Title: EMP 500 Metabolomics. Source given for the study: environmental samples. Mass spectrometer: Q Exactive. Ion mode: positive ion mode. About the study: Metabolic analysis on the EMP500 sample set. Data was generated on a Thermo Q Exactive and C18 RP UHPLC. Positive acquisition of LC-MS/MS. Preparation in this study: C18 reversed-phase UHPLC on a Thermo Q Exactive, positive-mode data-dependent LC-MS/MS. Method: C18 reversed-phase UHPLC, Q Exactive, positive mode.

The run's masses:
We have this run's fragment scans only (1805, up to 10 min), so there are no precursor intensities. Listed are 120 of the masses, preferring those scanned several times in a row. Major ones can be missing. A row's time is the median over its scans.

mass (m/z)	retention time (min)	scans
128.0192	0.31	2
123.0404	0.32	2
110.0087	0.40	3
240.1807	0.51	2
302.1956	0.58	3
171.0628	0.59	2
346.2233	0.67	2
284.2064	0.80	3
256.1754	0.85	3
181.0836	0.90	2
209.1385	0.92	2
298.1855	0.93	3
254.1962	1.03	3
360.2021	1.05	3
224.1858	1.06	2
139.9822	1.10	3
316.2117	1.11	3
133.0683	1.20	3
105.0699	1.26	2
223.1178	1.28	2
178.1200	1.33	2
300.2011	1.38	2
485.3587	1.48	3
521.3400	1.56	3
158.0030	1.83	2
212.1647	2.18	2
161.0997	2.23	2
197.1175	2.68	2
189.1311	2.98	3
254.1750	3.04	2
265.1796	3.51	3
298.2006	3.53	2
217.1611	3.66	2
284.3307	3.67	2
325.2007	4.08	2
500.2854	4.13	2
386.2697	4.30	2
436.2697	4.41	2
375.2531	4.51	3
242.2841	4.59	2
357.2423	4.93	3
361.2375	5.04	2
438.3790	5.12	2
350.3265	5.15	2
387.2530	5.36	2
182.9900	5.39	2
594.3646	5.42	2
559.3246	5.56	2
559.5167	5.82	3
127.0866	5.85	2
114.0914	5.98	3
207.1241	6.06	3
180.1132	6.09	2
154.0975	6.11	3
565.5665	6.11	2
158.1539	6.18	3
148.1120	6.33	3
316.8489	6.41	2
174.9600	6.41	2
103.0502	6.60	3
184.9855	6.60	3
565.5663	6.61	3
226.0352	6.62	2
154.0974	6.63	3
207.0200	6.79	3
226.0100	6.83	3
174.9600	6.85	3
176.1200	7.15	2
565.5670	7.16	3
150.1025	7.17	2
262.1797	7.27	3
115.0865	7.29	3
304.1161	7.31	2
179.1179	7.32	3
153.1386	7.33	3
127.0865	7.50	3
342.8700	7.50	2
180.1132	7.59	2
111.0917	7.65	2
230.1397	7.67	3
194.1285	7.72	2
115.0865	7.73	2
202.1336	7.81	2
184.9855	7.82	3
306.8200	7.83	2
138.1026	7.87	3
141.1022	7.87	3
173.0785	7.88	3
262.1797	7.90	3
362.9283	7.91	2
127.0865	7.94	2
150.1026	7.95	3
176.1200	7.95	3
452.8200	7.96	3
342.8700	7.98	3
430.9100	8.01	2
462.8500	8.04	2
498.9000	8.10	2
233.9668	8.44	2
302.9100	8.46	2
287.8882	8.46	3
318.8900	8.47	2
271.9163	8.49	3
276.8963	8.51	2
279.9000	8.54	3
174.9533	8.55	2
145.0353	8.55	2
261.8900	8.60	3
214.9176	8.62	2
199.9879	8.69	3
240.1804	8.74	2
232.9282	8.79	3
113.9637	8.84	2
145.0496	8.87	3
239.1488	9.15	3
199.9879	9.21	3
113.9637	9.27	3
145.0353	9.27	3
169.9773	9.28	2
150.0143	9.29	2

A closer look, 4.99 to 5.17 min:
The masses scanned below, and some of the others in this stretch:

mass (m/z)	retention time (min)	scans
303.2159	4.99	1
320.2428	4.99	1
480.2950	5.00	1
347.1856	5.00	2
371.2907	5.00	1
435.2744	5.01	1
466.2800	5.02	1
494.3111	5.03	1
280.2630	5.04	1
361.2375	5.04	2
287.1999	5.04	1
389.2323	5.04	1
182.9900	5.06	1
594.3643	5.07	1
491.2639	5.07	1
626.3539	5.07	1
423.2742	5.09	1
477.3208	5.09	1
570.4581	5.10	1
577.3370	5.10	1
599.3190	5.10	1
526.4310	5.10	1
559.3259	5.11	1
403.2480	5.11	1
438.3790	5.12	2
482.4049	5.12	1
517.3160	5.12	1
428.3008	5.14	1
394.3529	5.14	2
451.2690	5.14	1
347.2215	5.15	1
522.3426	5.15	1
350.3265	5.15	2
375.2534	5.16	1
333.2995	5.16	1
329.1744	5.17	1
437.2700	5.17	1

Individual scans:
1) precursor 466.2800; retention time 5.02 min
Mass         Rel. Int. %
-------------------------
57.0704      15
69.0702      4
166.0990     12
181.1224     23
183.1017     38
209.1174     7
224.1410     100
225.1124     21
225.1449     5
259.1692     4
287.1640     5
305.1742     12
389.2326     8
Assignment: Ion C25H40NO7+, likely [M+NH4]+ of C25H36O7; structure open.
Peaks: m/z 57.0704 C4H9+; m/z 69.0702 C5H9+; m/z 166.0990 C10H14O2+•; m/z 181.1224 C11H17O2+; m/z 183.1017 C10H15O3+; m/z 209.1174 C12H17O3+; m/z 224.1410 C13H20O3+•; m/z 225.1124 C12H17O4+; m/z 259.1692 C17H23O2+; m/z 287.1640 C18H23O3+; m/z 305.1742 C18H25O4+; m/z 389.2326 C23H33O5+ (C2H7NO2 lost)

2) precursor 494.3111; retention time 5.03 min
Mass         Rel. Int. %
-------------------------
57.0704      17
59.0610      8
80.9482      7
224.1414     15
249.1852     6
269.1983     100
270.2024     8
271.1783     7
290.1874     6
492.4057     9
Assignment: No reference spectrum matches. No confident formula. Low-mass fragments fit 59.0610 C2H7N2+, 57.0704 C4H9+.

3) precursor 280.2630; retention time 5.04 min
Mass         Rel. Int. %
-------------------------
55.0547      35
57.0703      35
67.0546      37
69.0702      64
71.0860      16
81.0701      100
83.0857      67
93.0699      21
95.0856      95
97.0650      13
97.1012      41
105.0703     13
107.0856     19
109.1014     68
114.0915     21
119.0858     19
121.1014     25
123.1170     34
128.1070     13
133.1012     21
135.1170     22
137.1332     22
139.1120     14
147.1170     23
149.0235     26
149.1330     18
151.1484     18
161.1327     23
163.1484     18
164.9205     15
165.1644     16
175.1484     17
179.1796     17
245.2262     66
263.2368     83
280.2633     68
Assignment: Tentatively the lipid FA 18:2 amide (C18H33NO, [M+H]+).
Peaks: m/z 55.0547 C4H7+; m/z 57.0703 C4H9+; m/z 67.0546 C5H7+; m/z 69.0702 C5H9+; m/z 71.0860 C5H11+; m/z 81.0701 C6H9+; m/z 83.0857 C6H11+; m/z 93.0699 C7H9+; m/z 95.0856 C7H11+; m/z 97.0650 C6H9O+; m/z 97.1012 C7H13+; m/z 105.0703 C8H9+; m/z 107.0856 C8H11+; m/z 109.1014 C8H13+; m/z 114.0915 C6H12NO+; m/z 119.0858 C9H11+; m/z 121.1014 C9H13+; m/z 123.1170 C9H15+; m/z 128.1070 C7H14NO+; m/z 133.1012 C10H13+; m/z 135.1170 C10H15+; m/z 137.1332 C10H17+; m/z 139.1120 C9H15O+; m/z 147.1170 C11H15+; m/z 149.1330 C11H17+; m/z 151.1484 C11H19+; m/z 163.1484 C12H19+; m/z 165.1644 C12H21+; m/z 179.1796 C13H23+; m/z 245.2262 C18H29+ (H2O + NH3 lost); m/z 263.2368 C18H31O+ (NH3 lost); m/z 280.2633 C18H34NO+ precursor

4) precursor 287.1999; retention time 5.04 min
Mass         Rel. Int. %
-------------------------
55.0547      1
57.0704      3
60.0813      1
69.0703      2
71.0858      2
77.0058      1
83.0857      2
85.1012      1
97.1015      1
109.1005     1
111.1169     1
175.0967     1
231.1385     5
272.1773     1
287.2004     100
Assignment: Ion formula probably C19H27O2+. May be an in-source fragment.
Peaks: m/z 55.0547 C4H7+; m/z 57.0704 C4H9+; m/z 69.0703 C5H9+; m/z 71.0858 C5H11+; m/z 83.0857 C6H11+; m/z 85.1012 C6H13+; m/z 97.1015 C7H13+; m/z 109.1005 C8H13+; m/z 111.1169 C8H15+; m/z 231.1385 C15H19O2+ (C4H8 lost); m/z 272.1773 C18H24O2+•; m/z 287.2004 C19H27O2+ precursor

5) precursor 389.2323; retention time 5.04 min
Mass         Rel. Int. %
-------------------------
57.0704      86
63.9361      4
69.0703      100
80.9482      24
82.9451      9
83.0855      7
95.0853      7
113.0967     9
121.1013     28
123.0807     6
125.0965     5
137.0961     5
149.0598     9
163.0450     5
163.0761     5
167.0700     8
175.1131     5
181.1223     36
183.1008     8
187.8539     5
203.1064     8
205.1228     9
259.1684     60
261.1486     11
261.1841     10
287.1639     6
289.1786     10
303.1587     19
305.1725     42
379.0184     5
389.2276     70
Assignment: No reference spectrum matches. Formula candidates: C23H33O5+ 0.73. If C23H33O5+: fragment formulas: 303.1587 C18H23O4+, 289.1786 C18H25O3+, 287.1639 C18H23O3+, 261.1841 C17H25O2+, 261.1486 C16H21O3+, 259.1684 C17H23O2+, 205.1228 C13H17O2+, 203.1064 C13H15O2+, 183.1008 C10H15O3+, 181.1223 C11H17O2+, 167.0700 C9H11O3+, 163.0761 C10H11O2+, 149.0598 C9H9O2+, 137.0961 C9H13O+, 125.0965 C8H13O+, 123.0807 C8H11O+, 121.1013 C9H13+, 113.0967 C7H13O+, 95.0853 C7H11+, 83.0855 C6H11+, 69.0703 C5H9+, 57.0704 C4H9+.

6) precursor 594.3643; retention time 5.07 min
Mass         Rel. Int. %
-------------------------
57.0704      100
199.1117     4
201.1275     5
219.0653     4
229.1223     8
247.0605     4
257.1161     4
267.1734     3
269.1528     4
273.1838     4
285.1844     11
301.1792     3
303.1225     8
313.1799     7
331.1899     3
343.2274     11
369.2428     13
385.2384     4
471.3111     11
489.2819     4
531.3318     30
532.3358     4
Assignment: Ion C32H52NO9+, likely [M+NH4]+ of C32H48O9; structure open.
Peaks: m/z 57.0704 C4H9+; m/z 201.1275 C14H17O+; m/z 229.1223 C15H17O2+; m/z 285.1844 C19H25O2+; m/z 303.1225 C17H19O5+; m/z 313.1799 C20H25O3+; m/z 343.2274 C22H31O3+; m/z 369.2428 C24H33O3+; m/z 385.2384 C24H33O4+; m/z 471.3111 C29H43O5+; m/z 531.3318 C31H47O7+ (CH5NO2 lost)

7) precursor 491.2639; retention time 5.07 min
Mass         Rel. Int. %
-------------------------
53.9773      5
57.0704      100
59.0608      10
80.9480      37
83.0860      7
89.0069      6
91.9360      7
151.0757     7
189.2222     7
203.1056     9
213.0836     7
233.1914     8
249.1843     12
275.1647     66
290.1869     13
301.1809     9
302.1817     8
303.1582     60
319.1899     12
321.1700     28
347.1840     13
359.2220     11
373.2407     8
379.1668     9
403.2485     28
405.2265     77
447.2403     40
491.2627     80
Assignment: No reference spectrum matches. No confident formula. Mass differences fit C5H8O4 to 359.2220. Low-mass fragments fit 83.0860 C6H11+, 59.0608 C2H7N2+, 57.0704 C4H9+.

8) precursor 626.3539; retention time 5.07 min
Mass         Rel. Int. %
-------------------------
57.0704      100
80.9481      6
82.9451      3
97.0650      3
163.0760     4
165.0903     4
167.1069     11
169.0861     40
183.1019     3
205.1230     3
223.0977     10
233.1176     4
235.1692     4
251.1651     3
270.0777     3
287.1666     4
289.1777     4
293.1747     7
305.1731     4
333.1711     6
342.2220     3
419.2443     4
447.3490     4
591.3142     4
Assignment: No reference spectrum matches. Formula candidates: C32H52NO11+ 0.56. Top candidate: [M+NH4]+ of C32H48O11. If C32H52NO11+: assigned ions: 333.1711 C19H25O5+, 293.1747 C17H25O4+, 223.0977 C12H15O4+, 169.0861 C9H13O3+, 167.1069 C10H15O2+, 165.0903 C10H13O2+, 163.0760 C10H11O2+, 57.0704 C4H9+.

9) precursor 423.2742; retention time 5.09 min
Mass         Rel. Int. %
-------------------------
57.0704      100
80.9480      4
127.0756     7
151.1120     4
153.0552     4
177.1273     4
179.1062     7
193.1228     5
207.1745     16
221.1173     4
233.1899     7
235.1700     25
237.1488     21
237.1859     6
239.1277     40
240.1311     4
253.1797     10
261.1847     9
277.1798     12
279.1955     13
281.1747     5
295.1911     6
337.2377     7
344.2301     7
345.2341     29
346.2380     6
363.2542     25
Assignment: Ion C24H39O6+, likely [M+H]+ of C24H38O6; structure open.
Peaks: m/z 57.0704 C4H9+; m/z 127.0756 C7H11O2+; m/z 179.1062 C11H15O2+; m/z 193.1228 C12H17O2+; m/z 207.1745 C14H23O+; m/z 233.1899 C16H25O+; m/z 235.1700 C15H23O2+; m/z 237.1488 C14H21O3+; m/z 237.1859 C15H25O2+; m/z 239.1277 C13H19O4+; m/z 253.1797 C15H25O3+; m/z 261.1847 C17H25O2+; m/z 277.1798 C17H25O3+; m/z 279.1955 C17H27O3+; m/z 281.1747 C16H25O4+; m/z 295.1911 C17H27O4+; m/z 337.2377 C20H33O4+ (C4H6O2 lost); m/z 363.2542 C22H35O4+ (C2H4O2 lost)

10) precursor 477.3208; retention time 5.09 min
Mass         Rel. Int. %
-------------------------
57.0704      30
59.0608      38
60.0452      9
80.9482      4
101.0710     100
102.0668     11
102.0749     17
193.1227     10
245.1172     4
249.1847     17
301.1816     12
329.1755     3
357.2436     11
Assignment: Ion formula probably C28H45O6+. A better scan would help confirm this. Much of the strong signal is not assigned to this ion.

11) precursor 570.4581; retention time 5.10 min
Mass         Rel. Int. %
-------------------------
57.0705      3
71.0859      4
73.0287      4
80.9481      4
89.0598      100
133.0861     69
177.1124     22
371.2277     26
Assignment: Ion C29H64NO9+, likely [M+NH4]+ of C29H60O9; structure open.
Peaks: m/z 73.0287 C3H5O2+; m/z 89.0598 C4H9O2+; m/z 133.0861 C6H13O3+; m/z 177.1124 C8H17O4+; m/z 371.2277 C16H35O9+
Chance of each structure for C29H60O9 [M+NH4]+: CCCCCCCCCCCC(C)OCCOCCOCCOCCOCCOCCOCCOCCO, p=26%; CCCCCCCCCCCCCOCCOCCOCCOCCOCCOCCOCCOCCO, p=14%; CCCCCCCCCCC(CC)OCCOCCOCCOCCOCCOCCOCCOCCO (in silico), p=4%; CCCCCCC(CCCCCC)OCCOCCOCCOCCOCCOCCOCCOCCO (in silico), p=3%; not listed, p=53%

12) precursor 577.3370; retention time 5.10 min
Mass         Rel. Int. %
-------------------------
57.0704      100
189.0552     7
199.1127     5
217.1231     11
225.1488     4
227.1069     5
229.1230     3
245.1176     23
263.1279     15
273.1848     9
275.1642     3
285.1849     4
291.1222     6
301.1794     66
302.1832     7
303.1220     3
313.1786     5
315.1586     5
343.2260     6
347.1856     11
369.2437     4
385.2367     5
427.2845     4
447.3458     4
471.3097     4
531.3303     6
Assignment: Elutes with scan 6, and the two masses fit one molecule, C32H48O9, as [M+NH4]+ there and [M+H]+ here. That would make the ion C32H49O9+.
Peaks: m/z 57.0704 C4H9+; m/z 189.0552 C11H9O3+; m/z 199.1127 C14H15O+; m/z 217.1231 C14H17O2+; m/z 225.1488 C13H21O3+; m/z 227.1069 C15H15O2+; m/z 245.1176 C15H17O3+; m/z 263.1279 C15H19O4+; m/z 273.1848 C18H25O2+; m/z 285.1849 C19H25O2+; m/z 291.1222 C16H19O5+; m/z 301.1794 C19H25O3+; m/z 313.1786 C20H25O3+; m/z 315.1586 C19H23O4+; m/z 343.2260 C22H31O3+; m/z 347.1856 C20H27O5+; m/z 369.2437 C24H33O3+; m/z 385.2367 C24H33O4+; m/z 427.2845 C27H39O4+; m/z 531.3303 C31H47O7+ (CH2O2 lost)

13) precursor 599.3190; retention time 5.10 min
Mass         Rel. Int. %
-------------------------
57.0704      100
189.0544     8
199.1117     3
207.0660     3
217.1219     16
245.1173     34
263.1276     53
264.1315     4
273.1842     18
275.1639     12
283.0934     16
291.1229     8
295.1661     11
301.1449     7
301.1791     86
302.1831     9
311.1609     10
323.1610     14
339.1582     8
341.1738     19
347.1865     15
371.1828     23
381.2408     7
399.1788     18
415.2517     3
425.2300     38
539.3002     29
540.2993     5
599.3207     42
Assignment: Elutes with scan 6, and the two masses fit one molecule, C32H48O9, as [M+NH4]+ there and [M+Na]+ here. So this ion is probably C32H48NaO9+.
Peaks: m/z 57.0704 C4H9+; m/z 189.0544 C11H9O3+; m/z 217.1219 C14H17O2+; m/z 245.1173 C15H17O3+; m/z 263.1276 C15H19O4+; m/z 275.1639 C17H23O3+; m/z 283.0934 C15H16NaO4+; m/z 291.1229 C16H19O5+; m/z 295.1661 C18H24NaO2+; m/z 301.1449 C18H21O4+; m/z 311.1609 C18H24NaO3+; m/z 323.1610 C19H24NaO3+; m/z 347.1865 C20H27O5+; m/z 371.1828 C20H28NaO5+; m/z 381.2408 C23H34NaO3+; m/z 425.2300 C24H34NaO5+; m/z 599.3207 C32H48NaO9+ precursor

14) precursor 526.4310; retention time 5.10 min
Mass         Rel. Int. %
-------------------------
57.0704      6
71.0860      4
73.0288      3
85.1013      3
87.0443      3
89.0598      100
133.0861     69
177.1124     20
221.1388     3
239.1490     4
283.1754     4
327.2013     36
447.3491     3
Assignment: Ion C27H60NO8+, likely [M+NH4]+ of C27H56O8; structure open.
Peaks: m/z 57.0704 C4H9+; m/z 71.0860 C5H11+; m/z 239.1490 C10H23O6+; m/z 327.2013 C14H31O8+
Chance of each structure for C27H56O8 [M+NH4]+: CCCCCCCCCCCCCOCCOCCOCCOCCOCCOCCOCCO, p=19%; CCCCCCCCCCCC(C)OCCOCCOCCOCCOCCOCCOCCO (in silico), p=10%; not listed, p=71%

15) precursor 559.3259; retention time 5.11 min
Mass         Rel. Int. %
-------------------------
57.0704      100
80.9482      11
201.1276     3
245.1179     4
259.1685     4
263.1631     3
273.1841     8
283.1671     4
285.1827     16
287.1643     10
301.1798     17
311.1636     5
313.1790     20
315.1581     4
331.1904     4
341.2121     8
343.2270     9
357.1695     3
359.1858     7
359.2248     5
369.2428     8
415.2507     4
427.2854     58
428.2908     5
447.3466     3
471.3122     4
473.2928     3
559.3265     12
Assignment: Comes out with scan 6, and the two masses fit one molecule, C32H48O9, as [M+NH4]+ there and [M+H-H2O]+ here. The ion is then C32H47O8+.
Peaks: m/z 57.0704 C4H9+; m/z 245.1179 C15H17O3+; m/z 273.1841 C18H25O2+; m/z 287.1643 C18H23O3+; m/z 301.1798 C19H25O3+; m/z 311.1636 C20H23O3+; m/z 313.1790 C20H25O3+; m/z 315.1581 C19H23O4+; m/z 331.1904 C20H27O4+; m/z 341.2121 C22H29O3+; m/z 343.2270 C22H31O3+; m/z 359.1858 C21H27O5+; m/z 369.2428 C24H33O3+; m/z 427.2854 C27H39O4+; m/z 471.3122 C29H43O5+ (C3H4O3 lost); m/z 559.3265 C32H47O8+ precursor

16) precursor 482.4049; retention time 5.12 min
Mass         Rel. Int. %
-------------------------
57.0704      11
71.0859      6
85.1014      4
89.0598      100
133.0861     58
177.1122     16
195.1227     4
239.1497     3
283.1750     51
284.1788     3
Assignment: Ion C25H56NO7+, likely [M+NH4]+ of C25H52O7; structure open.
Peaks: m/z 57.0704 C4H9+; m/z 71.0859 C5H11+; m/z 85.1014 C6H13+; m/z 283.1750 C12H27O7+
Chance of each structure for C25H52O7 [M+NH4]+: CCCCCCCCCCCCCOCCOCCOCCOCCOCCOCCO, p=28%; CCCCCCCCCCCC(C)OCCOCCOCCOCCOCCOCCO (in silico), p=6%; not listed, p=66%

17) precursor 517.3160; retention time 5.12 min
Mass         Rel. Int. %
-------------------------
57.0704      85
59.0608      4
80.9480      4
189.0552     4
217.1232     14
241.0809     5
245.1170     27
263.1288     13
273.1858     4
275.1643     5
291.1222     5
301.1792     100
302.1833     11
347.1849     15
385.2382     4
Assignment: The ion is C30H45O7+. This ion alone may not settle the call.
Peaks: m/z 57.0704 C4H9+; m/z 217.1232 C14H17O2+; m/z 245.1170 C15H17O3+; m/z 263.1288 C15H19O4+; m/z 275.1643 C17H23O3+; m/z 291.1222 C16H19O5+; m/z 301.1792 C19H25O3+; m/z 347.1849 C20H27O5+

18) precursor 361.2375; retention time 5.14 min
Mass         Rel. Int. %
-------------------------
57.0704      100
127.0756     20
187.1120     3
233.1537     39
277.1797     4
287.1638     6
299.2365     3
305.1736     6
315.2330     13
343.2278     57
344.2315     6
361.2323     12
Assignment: The ion is C22H33O4+.
Peaks: m/z 57.0704 C4H9+; m/z 127.0756 C7H11O2+; m/z 233.1537 C15H21O2+; m/z 287.1638 C18H23O3+ (C4H10O lost); m/z 305.1736 C18H25O4+ (C4H8 lost); m/z 315.2330 C21H31O2+ (CH2O2 lost); m/z 343.2278 C22H31O3+ (H2O lost)

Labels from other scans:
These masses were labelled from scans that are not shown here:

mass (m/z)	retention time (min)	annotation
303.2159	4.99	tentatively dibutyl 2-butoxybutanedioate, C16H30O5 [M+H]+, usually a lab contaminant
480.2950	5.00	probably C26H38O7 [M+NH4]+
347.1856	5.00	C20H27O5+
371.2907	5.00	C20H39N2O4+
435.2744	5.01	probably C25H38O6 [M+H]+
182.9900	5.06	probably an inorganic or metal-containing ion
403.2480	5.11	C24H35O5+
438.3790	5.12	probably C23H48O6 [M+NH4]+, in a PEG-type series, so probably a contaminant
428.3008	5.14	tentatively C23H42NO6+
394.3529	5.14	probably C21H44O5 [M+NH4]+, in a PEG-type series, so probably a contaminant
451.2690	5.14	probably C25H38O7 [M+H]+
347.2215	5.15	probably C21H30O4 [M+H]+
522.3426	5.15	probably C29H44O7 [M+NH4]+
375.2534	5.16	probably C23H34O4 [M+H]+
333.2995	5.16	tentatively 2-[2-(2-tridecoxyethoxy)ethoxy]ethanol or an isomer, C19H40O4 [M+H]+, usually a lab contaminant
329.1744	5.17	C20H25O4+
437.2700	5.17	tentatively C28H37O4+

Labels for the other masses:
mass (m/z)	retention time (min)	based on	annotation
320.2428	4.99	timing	probably [M+NH4]+ of the molecule that gives 303.2159 (tentatively dibutyl 2-butoxybutanedioate), usually a lab contaminant
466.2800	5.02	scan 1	probably C25H36O7 [M+NH4]+
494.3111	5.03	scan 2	not assigned
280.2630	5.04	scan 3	tentatively FA 18:2 amide, C18H33NO [M+H]+
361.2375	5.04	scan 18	C22H33O4+
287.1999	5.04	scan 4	tentatively C19H27O2+
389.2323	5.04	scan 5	not assigned
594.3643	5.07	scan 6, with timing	probably [M+NH4]+ of the molecule that gives 577.3370 (C32H48O9)
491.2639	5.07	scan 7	not assigned
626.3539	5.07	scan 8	not assigned
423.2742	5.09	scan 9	probably C24H38O6 [M+H]+
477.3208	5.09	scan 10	tentatively C28H45O6+ (the spectrum may be mixed)
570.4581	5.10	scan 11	probably C29H60O9 [M+NH4]+, in a PEG-type series, so probably a contaminant
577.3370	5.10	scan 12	probably C32H48O9 [M+H]+
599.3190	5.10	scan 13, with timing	probably [M+Na]+ of the molecule that gives 577.3370 (C32H48O9)
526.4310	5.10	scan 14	probably C27H56O8 [M+NH4]+, in a PEG-type series, so probably a contaminant
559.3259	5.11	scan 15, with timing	probably [M+H-H2O]+ of the molecule that gives 577.3370 (C32H48O9)
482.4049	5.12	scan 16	probably C25H52O7 [M+NH4]+, in a PEG-type series, so probably a contaminant
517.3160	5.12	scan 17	probably C30H45O7+
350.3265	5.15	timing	probably [M+NH4]+ of the molecule that gives 333.2995 (tentatively 2-[2-(2-tridecoxyethoxy)ethoxy]ethanol or an isomer), usually a lab contaminant

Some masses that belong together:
- At 4.99 min, 2 masses probably come from one molecule, tentatively dibutyl 2-butoxybutanedioate (C16H30O5), usually a lab contaminant: 303.2159 [M+H]+ and 320.2428 [M+NH4]+.
- At 5.10 min, 4 masses probably come from one molecule, C32H48O9: 577.3370 [M+H]+, 599.3190 [M+Na]+, 594.3643 [M+NH4]+ and 559.3259 [M+H-H2O]+.
- At 5.16 min, 2 masses probably come from one molecule, tentatively 2-[2-(2-tridecoxyethoxy)ethoxy]ethanol or an isomer (C19H40O4), usually a lab contaminant: 333.2995 [M+H]+ and 350.3265 [M+NH4]+.